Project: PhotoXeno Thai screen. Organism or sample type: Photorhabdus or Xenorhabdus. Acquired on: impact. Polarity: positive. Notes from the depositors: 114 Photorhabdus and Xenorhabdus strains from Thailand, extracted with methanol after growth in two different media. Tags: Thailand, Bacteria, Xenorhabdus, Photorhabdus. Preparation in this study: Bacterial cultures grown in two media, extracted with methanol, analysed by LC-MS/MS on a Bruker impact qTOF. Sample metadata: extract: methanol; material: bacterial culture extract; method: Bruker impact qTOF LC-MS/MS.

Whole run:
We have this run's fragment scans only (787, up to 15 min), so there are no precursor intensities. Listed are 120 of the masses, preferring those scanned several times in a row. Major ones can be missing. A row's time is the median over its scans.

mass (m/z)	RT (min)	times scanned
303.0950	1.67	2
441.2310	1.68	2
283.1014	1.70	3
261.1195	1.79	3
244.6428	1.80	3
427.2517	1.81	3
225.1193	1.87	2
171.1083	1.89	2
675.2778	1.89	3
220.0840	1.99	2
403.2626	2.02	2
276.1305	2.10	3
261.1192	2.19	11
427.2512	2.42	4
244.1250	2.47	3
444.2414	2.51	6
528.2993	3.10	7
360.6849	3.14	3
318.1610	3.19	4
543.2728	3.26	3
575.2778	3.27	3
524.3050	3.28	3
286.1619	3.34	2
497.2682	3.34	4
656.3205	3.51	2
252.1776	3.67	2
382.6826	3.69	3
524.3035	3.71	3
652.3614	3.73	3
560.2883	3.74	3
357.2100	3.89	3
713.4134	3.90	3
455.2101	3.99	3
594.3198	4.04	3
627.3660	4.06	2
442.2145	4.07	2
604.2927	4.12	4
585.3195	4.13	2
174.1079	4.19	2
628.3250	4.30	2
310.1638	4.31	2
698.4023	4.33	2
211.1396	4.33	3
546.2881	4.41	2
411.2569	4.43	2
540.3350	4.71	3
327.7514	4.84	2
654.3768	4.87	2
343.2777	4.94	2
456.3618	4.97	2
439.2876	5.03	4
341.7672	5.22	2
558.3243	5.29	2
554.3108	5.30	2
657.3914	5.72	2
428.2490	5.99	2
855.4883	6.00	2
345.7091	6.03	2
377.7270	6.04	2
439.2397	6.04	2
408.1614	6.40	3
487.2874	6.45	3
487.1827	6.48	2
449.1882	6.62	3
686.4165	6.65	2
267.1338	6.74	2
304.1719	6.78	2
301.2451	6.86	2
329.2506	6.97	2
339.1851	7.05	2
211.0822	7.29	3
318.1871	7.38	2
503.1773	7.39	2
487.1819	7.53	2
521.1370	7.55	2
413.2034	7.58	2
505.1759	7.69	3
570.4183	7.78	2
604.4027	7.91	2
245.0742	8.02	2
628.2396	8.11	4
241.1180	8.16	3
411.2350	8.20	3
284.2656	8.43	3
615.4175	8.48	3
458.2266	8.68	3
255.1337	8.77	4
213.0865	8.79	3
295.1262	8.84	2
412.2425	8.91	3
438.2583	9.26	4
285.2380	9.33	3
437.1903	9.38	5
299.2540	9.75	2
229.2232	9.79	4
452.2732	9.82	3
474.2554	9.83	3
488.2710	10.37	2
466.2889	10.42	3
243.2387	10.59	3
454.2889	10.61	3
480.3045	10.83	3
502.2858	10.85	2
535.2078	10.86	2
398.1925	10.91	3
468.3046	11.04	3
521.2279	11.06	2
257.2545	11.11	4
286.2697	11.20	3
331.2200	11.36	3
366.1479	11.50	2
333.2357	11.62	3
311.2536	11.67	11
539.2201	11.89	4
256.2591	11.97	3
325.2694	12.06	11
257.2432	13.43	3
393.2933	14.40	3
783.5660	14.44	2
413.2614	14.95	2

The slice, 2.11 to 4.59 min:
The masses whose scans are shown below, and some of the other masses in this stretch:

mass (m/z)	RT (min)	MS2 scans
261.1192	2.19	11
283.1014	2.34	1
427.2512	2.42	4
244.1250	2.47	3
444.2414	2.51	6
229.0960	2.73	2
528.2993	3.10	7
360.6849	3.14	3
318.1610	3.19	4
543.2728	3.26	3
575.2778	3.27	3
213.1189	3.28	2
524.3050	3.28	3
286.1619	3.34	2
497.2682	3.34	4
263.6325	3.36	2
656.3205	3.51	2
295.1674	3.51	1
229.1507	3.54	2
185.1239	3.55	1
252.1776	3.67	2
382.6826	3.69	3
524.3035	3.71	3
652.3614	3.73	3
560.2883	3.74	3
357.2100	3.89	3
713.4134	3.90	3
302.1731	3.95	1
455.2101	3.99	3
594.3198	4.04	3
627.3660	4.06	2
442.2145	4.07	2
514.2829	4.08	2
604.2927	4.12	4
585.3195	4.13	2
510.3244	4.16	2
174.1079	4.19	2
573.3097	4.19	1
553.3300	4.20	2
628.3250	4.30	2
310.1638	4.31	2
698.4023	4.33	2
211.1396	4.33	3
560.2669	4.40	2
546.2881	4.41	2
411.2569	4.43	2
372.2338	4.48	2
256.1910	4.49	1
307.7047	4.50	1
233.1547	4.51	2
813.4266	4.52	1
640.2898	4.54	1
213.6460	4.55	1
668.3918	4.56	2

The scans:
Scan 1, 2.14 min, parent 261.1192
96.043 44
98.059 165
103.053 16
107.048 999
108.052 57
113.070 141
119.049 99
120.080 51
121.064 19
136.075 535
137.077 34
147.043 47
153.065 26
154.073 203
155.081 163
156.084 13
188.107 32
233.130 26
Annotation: Likely cyclo(tyrosyl-prolyl), O=C1NC(Cc2ccc(O)cc2)C(=O)N2CCCC12 or a close isomer (C14H16N2O3, [M+H]+).
Fragment ions: m/z 96.043 C5H6NO+; m/z 98.059 C5H8NO+; m/z 107.048 C7H7O+; m/z 113.070 C5H9N2O+; m/z 119.049 C8H7O+; m/z 136.075 C8H10NO+; m/z 147.043 C9H7O2+; m/z 155.081 C7H11N2O2+

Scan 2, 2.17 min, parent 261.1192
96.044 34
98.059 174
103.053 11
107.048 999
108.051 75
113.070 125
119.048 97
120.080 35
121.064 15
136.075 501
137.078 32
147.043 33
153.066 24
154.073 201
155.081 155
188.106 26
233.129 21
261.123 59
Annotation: Likely cyclo(tyrosyl-prolyl), O=C1NC(Cc2ccc(O)cc2)C(=O)N2CCCC12 or a close isomer (C14H16N2O3, [M+H]+).
Fragment ions: m/z 98.059 C5H8NO+; m/z 107.048 C7H7O+; m/z 113.070 C5H9N2O+; m/z 119.048 C8H7O+; m/z 136.075 C8H10NO+; m/z 155.081 C7H11N2O2+; m/z 261.123 precursor

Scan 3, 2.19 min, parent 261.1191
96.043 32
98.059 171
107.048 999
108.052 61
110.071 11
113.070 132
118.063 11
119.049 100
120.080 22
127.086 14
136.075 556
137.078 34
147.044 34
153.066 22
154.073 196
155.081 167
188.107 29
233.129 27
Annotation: Likely cyclo(tyrosyl-prolyl), O=C1NC(Cc2ccc(O)cc2)C(=O)N2CCCC12 or a close isomer (C14H16N2O3, [M+H]+).
Fragment ions: m/z 98.059 C5H8NO+; m/z 107.048 C7H7O+; m/z 113.070 C5H9N2O+; m/z 119.049 C8H7O+; m/z 136.075 C8H10NO+; m/z 155.081 C7H11N2O2+

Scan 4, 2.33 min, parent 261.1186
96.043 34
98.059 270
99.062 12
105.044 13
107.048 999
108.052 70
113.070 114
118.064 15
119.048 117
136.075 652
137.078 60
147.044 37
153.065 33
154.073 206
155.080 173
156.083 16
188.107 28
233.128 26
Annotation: Likely cyclo(tyrosyl-prolyl), O=C1NC(Cc2ccc(O)cc2)C(=O)N2CCCC12 or a close isomer (C14H16N2O3, [M+H]+).
Fragment ions: m/z 98.059 C5H8NO+; m/z 107.048 C7H7O+; m/z 113.070 C5H9N2O+; m/z 119.048 C8H7O+; m/z 136.075 C8H10NO+; m/z 155.080 C7H11N2O2+

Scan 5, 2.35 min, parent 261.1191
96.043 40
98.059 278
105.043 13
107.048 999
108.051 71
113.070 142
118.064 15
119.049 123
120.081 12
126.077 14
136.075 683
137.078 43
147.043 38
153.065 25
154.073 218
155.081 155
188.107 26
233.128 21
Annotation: Likely cyclo(tyrosyl-prolyl), O=C1NC(Cc2ccc(O)cc2)C(=O)N2CCCC12 or a close isomer (C14H16N2O3, [M+H]+).
Fragment ions: m/z 96.043 C5H6NO+; m/z 98.059 C5H8NO+; m/z 107.048 C7H7O+; m/z 113.070 C5H9N2O+; m/z 119.049 C8H7O+; m/z 136.075 C8H10NO+; m/z 155.081 C7H11N2O2+

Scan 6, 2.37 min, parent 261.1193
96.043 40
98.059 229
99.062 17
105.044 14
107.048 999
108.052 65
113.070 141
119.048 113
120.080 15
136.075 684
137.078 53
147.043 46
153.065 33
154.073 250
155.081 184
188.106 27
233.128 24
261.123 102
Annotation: Likely cyclo(tyrosyl-prolyl), O=C1NC(Cc2ccc(O)cc2)C(=O)N2CCCC12 or a close isomer (C14H16N2O3, [M+H]+).
Fragment ions: m/z 96.043 C5H6NO+; m/z 98.059 C5H8NO+; m/z 107.048 C7H7O+; m/z 113.070 C5H9N2O+; m/z 119.048 C8H7O+; m/z 136.075 C8H10NO+; m/z 147.043 C9H7O2+; m/z 155.081 C7H11N2O2+; m/z 261.123 precursor

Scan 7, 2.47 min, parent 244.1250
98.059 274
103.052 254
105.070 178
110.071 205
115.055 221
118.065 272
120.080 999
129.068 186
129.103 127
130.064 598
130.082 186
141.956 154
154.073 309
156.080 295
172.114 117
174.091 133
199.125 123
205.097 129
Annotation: Formula: undetermined. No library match.

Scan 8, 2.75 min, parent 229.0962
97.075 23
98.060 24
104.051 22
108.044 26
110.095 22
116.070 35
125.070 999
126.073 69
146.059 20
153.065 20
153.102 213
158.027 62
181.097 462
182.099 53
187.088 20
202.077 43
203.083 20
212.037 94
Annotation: Tentatively cyclo(methionylpropyl), CSCCC1NC(=O)C2CCCN2C1=O or a related isomer (C10H16N2O2S, [M+H]+).
Fragment ions: m/z 125.070 C6H9N2O+; m/z 153.102 C8H13N2O+ (loss of C2H4OS); m/z 158.027 C6H8NO2S+ (loss of C4H9N); m/z 181.097 C9H13N2O2+ (loss of CH4S)

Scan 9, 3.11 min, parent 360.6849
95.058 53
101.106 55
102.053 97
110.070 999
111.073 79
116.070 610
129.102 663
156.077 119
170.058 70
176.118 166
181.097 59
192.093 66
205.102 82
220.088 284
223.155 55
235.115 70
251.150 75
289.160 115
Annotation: By mass alone: 116.070 C5H10NO2+, 102.053 C4H8NO2+, 101.106 C5H13N2+. Formula: undetermined. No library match.

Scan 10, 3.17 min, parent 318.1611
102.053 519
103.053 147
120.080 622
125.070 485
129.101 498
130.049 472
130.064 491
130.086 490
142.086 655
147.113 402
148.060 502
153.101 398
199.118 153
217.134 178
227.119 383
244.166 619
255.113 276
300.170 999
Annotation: Tentative composition C13H24N3O6+.
Fragment ions: m/z 102.053 C4H8NO2+; m/z 103.053 C8H7+; m/z 125.070 C6H9N2O+; m/z 129.101 C6H13N2O+; m/z 130.049 C5H8NO3+; m/z 130.064 C9H8N+; m/z 130.086 C6H12NO2+; m/z 142.086 C7H12NO2+; m/z 147.113 C6H15N2O2+; m/z 148.060 C5H10NO4+; m/z 153.101 C8H13N2O+; m/z 244.166 C11H22N3O3+ (loss of C2H2O3)

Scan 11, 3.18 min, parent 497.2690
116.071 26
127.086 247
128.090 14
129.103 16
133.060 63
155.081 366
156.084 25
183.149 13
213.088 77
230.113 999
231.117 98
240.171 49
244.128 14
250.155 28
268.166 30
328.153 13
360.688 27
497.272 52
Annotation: Tentatively CCC(C)C(NC(=O)C1CCCN1C(=O)CN)C(=O)N1CCCC1C(=O)NC(CC(N)=O)C(=O)O or a related isomer (C22H36N6O7, [M+H]+). Likely class: Polypeptides.
Fragment ions: m/z 127.086 C6H11N2O+; m/z 133.060 C4H9N2O3+; m/z 155.081 C7H11N2O2+; m/z 230.113 C9H16N3O4+; m/z 497.272 precursor

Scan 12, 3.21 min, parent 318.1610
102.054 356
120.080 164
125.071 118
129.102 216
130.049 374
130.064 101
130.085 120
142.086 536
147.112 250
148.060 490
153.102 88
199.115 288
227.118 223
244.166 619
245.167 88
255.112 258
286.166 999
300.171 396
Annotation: Tentative composition C13H24N3O6+. This spectrum alone may not be enough to confirm it.
Fragment ions: m/z 102.054 C4H8NO2+; m/z 125.071 C6H9N2O+; m/z 129.102 C6H13N2O+; m/z 130.049 C5H8NO3+; m/z 130.064 C9H8N+; m/z 130.085 C6H12NO2+; m/z 142.086 C7H12NO2+; m/z 147.112 C6H15N2O2+; m/z 148.060 C5H10NO4+; m/z 153.102 C8H13N2O+; m/z 244.166 C11H22N3O3+ (loss of C2H2O3)

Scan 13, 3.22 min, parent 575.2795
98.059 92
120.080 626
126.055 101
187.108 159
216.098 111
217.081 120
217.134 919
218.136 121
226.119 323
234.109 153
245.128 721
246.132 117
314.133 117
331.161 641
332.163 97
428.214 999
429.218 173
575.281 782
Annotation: Likely NC(=O)CCC(NC(=O)C1CCCN1C(=O)C1CCCN1C(=O)C(N)Cc1ccccc1)C(=O)NC(CO)C(=O)O or a close isomer (C27H38N6O8, [M+H]+).
Fragment ions: m/z 98.059 C5H8NO+; m/z 126.055 C6H8NO2+; m/z 187.108 C8H15N2O3+; m/z 216.098 C8H14N3O4+; m/z 217.134 C13H17N2O+; m/z 575.281 precursor

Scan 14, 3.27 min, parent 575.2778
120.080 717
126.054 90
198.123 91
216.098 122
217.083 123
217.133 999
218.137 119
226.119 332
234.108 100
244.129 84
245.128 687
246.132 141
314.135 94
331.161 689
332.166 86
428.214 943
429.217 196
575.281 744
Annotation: Likely NC(=O)CCC(NC(=O)C1CCCN1C(=O)C1CCCN1C(=O)C(N)Cc1ccccc1)C(=O)NC(CO)C(=O)O or a close isomer (C27H38N6O8, [M+H]+). Likely class: Polypeptides.
Fragment ions: m/z 126.054 C6H8NO2+; m/z 198.123 C9H16N3O2+; m/z 216.098 C8H14N3O4+; m/z 217.133 C13H17N2O+; m/z 575.281 precursor

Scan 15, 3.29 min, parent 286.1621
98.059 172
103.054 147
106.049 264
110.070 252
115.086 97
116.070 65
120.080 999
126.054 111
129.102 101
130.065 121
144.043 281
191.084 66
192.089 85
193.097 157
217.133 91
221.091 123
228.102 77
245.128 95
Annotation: By mass alone: 116.070 C5H10NO2+, 115.086 C5H11N2O+, 106.049 C3H8NO3+. Formula: undetermined. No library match.

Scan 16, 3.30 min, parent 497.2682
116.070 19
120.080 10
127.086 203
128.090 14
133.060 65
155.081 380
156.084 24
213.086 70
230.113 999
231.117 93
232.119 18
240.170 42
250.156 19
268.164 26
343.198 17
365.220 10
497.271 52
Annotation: Tentatively CCC(C)C(NC(=O)C1CCCN1C(=O)CN)C(=O)N1CCCC1C(=O)NC(CC(N)=O)C(=O)O or a related isomer (C22H36N6O7, [M+H]+).
Fragment ions: m/z 127.086 C6H11N2O+; m/z 133.060 C4H9N2O3+; m/z 155.081 C7H11N2O2+; m/z 240.170 C12H22N3O2+; m/z 497.271 precursor

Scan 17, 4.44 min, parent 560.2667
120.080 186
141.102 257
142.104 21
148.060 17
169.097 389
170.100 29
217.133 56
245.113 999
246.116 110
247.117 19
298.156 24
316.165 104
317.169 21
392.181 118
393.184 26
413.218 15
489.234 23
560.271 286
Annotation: Likely CC(N)C(=O)N1CCCC1C(=O)NC(Cc1ccccc1)C(=O)N1CCCC1C(=O)NC(CCC(=O)O)C(=O)O or a close isomer (C27H37N5O8, [M+H]+). Likely class: Polypeptides.
Fragment ions: m/z 141.102 C7H13N2O+; m/z 169.097 C8H13N2O2+; m/z 217.133 C13H17N2O+; m/z 560.271 precursor

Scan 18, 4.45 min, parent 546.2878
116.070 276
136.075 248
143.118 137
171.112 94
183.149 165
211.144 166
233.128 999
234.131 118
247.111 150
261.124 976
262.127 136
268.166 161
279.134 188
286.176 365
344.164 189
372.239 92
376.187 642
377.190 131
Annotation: Tentatively CC(N)C(=O)NC(C(=O)N1CCCC1C(=O)NC(Cc1ccc(O)cc1)C(=O)N1CCCC1C(=O)O)C(C)C or a related isomer (C27H39N5O7, [M+H]+). Likely class: Polypeptides.
Fragment ions: m/z 116.070 C5H10NO2+; m/z 136.075 C8H10NO+; m/z 143.118 C7H15N2O+; m/z 171.112 C8H15N2O2+; m/z 183.149 C10H19N2O+; m/z 211.144 C11H19N2O2+; m/z 247.111 C18H15O+

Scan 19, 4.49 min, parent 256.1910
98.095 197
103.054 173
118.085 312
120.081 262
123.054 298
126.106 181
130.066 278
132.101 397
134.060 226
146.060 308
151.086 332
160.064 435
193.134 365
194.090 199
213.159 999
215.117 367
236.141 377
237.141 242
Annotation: By mass alone: 118.085 C5H12NO2+, 98.095 C6H12N+. Formula: undetermined. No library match.

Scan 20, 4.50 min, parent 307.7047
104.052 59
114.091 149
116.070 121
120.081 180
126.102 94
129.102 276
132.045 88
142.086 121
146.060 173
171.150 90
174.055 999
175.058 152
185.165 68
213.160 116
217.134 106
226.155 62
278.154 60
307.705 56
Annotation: Formula: undetermined. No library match.

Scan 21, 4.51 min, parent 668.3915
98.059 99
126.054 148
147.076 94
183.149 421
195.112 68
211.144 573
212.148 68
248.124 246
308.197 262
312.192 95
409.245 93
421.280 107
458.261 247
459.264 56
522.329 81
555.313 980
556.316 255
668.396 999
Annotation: Tentatively CCC(C)C(N)C(=O)N1CCCC1C(=O)N1CCCC1C(=O)NC(CC(C)C)C(=O)NC(C(=O)NC(CCC(N)=O)C(=O)O)C(C)O or a related isomer (C31H53N7O9, [M+H]+).
Chance of each structure for C31H53N7O9 [M+H]+: CCC(C)C(N)C(=O)N1CCCC1C(=O)N1CCCC1C(=O)NC(CC(C)C)C(=O)NC(C(=O)NC(CCC(N)=O)C(=O)O)C(C)O: 0.24; something else: 0.76
Fragment ions: m/z 98.059 C5H8NO+; m/z 126.054 C6H8NO2+; m/z 147.076 C5H11N2O3+; m/z 183.149 C10H19N2O+; m/z 195.112 C10H15N2O2+; m/z 211.144 C11H19N2O2+; m/z 522.329 C26H44N5O6+; m/z 668.396 precursor

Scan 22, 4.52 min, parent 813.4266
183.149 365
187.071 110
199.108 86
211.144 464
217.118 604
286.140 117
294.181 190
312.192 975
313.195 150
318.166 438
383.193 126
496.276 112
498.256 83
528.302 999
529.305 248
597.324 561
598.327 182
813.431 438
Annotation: Likely formula C36H60N8O13 ([M+H]+, ion C36H61N8O13+).
Fragment ions: m/z 183.149 C10H19N2O+; m/z 199.108 C9H15N2O3+; m/z 211.144 C11H19N2O2+; m/z 813.431 precursor

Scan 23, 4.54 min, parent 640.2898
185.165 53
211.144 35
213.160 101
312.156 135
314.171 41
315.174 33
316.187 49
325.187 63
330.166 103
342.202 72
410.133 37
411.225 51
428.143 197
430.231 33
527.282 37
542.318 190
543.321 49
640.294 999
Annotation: Ion formula C30H43N5NaO9+; adduct and structure open. Another ion of the same compound would help confirm this.
Fragment ions: m/z 185.165 C10H21N2O+; m/z 640.294 precursor

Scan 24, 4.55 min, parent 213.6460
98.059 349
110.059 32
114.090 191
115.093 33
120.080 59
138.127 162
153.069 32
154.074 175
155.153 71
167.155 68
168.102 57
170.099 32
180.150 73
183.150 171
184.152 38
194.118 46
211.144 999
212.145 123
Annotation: Formula: undetermined. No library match.

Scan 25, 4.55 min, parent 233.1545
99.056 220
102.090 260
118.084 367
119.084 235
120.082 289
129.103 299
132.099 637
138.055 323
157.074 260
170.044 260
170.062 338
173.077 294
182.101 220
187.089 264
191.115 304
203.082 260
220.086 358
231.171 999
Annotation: Formula: undetermined. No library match.

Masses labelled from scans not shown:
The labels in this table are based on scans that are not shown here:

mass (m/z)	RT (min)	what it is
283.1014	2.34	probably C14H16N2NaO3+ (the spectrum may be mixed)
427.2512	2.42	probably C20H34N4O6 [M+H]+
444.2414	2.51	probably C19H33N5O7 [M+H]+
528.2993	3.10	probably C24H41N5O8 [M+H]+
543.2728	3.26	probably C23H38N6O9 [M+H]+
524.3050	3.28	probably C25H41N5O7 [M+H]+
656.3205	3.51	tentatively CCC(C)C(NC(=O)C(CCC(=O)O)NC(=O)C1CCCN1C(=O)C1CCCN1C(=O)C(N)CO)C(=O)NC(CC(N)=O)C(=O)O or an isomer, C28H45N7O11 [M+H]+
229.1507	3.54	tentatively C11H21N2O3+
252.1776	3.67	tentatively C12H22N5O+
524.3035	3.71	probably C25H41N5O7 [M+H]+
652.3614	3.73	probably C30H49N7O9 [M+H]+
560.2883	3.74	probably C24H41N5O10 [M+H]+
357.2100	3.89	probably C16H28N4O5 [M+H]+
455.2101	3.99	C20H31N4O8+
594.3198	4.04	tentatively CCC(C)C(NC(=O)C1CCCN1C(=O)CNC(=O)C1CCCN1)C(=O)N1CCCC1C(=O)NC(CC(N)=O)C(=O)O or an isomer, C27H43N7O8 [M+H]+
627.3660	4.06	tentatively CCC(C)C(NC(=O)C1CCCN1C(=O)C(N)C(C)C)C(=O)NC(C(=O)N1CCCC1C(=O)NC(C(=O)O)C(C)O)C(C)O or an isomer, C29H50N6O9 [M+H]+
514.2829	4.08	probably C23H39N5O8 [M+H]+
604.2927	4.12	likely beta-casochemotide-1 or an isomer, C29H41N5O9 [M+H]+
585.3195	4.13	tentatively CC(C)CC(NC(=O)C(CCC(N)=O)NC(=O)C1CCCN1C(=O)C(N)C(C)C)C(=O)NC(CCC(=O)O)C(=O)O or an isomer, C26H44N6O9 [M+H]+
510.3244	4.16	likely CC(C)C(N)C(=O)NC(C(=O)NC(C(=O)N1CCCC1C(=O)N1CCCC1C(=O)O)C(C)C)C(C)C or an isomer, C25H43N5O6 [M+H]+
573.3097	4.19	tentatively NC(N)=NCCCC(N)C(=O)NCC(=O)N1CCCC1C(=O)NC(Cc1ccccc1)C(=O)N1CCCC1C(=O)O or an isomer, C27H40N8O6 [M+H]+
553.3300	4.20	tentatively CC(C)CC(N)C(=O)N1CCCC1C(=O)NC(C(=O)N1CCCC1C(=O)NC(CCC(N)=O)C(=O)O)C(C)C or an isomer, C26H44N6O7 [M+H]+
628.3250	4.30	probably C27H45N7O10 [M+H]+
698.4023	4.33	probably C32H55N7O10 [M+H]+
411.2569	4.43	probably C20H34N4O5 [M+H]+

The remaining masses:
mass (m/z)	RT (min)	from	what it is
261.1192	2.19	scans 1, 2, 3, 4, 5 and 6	likely cyclo(tyrosyl-prolyl) or an isomer, C14H16N2O3 [M+H]+
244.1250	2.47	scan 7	not assigned
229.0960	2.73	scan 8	tentatively cyclo(methionylpropyl) or an isomer, C10H16N2O2S [M+H]+
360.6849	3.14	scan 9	not assigned
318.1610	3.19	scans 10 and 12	tentatively C13H24N3O6+
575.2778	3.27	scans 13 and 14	likely NC(=O)CCC(NC(=O)C1CCCN1C(=O)C1CCCN1C(=O)C(N)Cc1ccccc1)C(=O)NC(CO)C(=O)O or an isomer, C27H38N6O8 [M+H]+
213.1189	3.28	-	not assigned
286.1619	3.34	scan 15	not assigned
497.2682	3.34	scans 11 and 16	tentatively CCC(C)C(NC(=O)C1CCCN1C(=O)CN)C(=O)N1CCCC1C(=O)NC(CC(N)=O)C(=O)O or an isomer, C22H36N6O7 [M+H]+
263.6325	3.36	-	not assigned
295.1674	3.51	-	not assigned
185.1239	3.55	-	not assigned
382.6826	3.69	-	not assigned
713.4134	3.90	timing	probably [2M+H]+ of the molecule that gives 357.2100 (C16H28N4O5)
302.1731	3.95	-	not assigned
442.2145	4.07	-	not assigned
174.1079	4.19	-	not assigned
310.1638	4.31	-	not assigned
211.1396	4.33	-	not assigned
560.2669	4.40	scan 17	likely CC(N)C(=O)N1CCCC1C(=O)NC(Cc1ccccc1)C(=O)N1CCCC1C(=O)NC(CCC(=O)O)C(=O)O or an isomer, C27H37N5O8 [M+H]+
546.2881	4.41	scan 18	tentatively CC(N)C(=O)NC(C(=O)N1CCCC1C(=O)NC(Cc1ccc(O)cc1)C(=O)N1CCCC1C(=O)O)C(C)C or an isomer, C27H39N5O7 [M+H]+
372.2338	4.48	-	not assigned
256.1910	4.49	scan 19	not assigned
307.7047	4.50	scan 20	not assigned
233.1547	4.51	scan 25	not assigned
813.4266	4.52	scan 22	probably C36H60N8O13 [M+H]+
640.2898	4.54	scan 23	probably C30H43N5NaO9+
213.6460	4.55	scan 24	not assigned
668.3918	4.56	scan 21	tentatively CCC(C)C(N)C(=O)N1CCCC1C(=O)N1CCCC1C(=O)NC(CC(C)C)C(=O)NC(C(=O)NC(CCC(N)=O)C(=O)O)C(C)O or an isomer, C31H53N7O9 [M+H]+

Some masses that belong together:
- At 3.89 min, 2 masses probably come from one molecule, C16H28N4O5: 357.2100 [M+H]+ and 713.4134 [2M+H]+.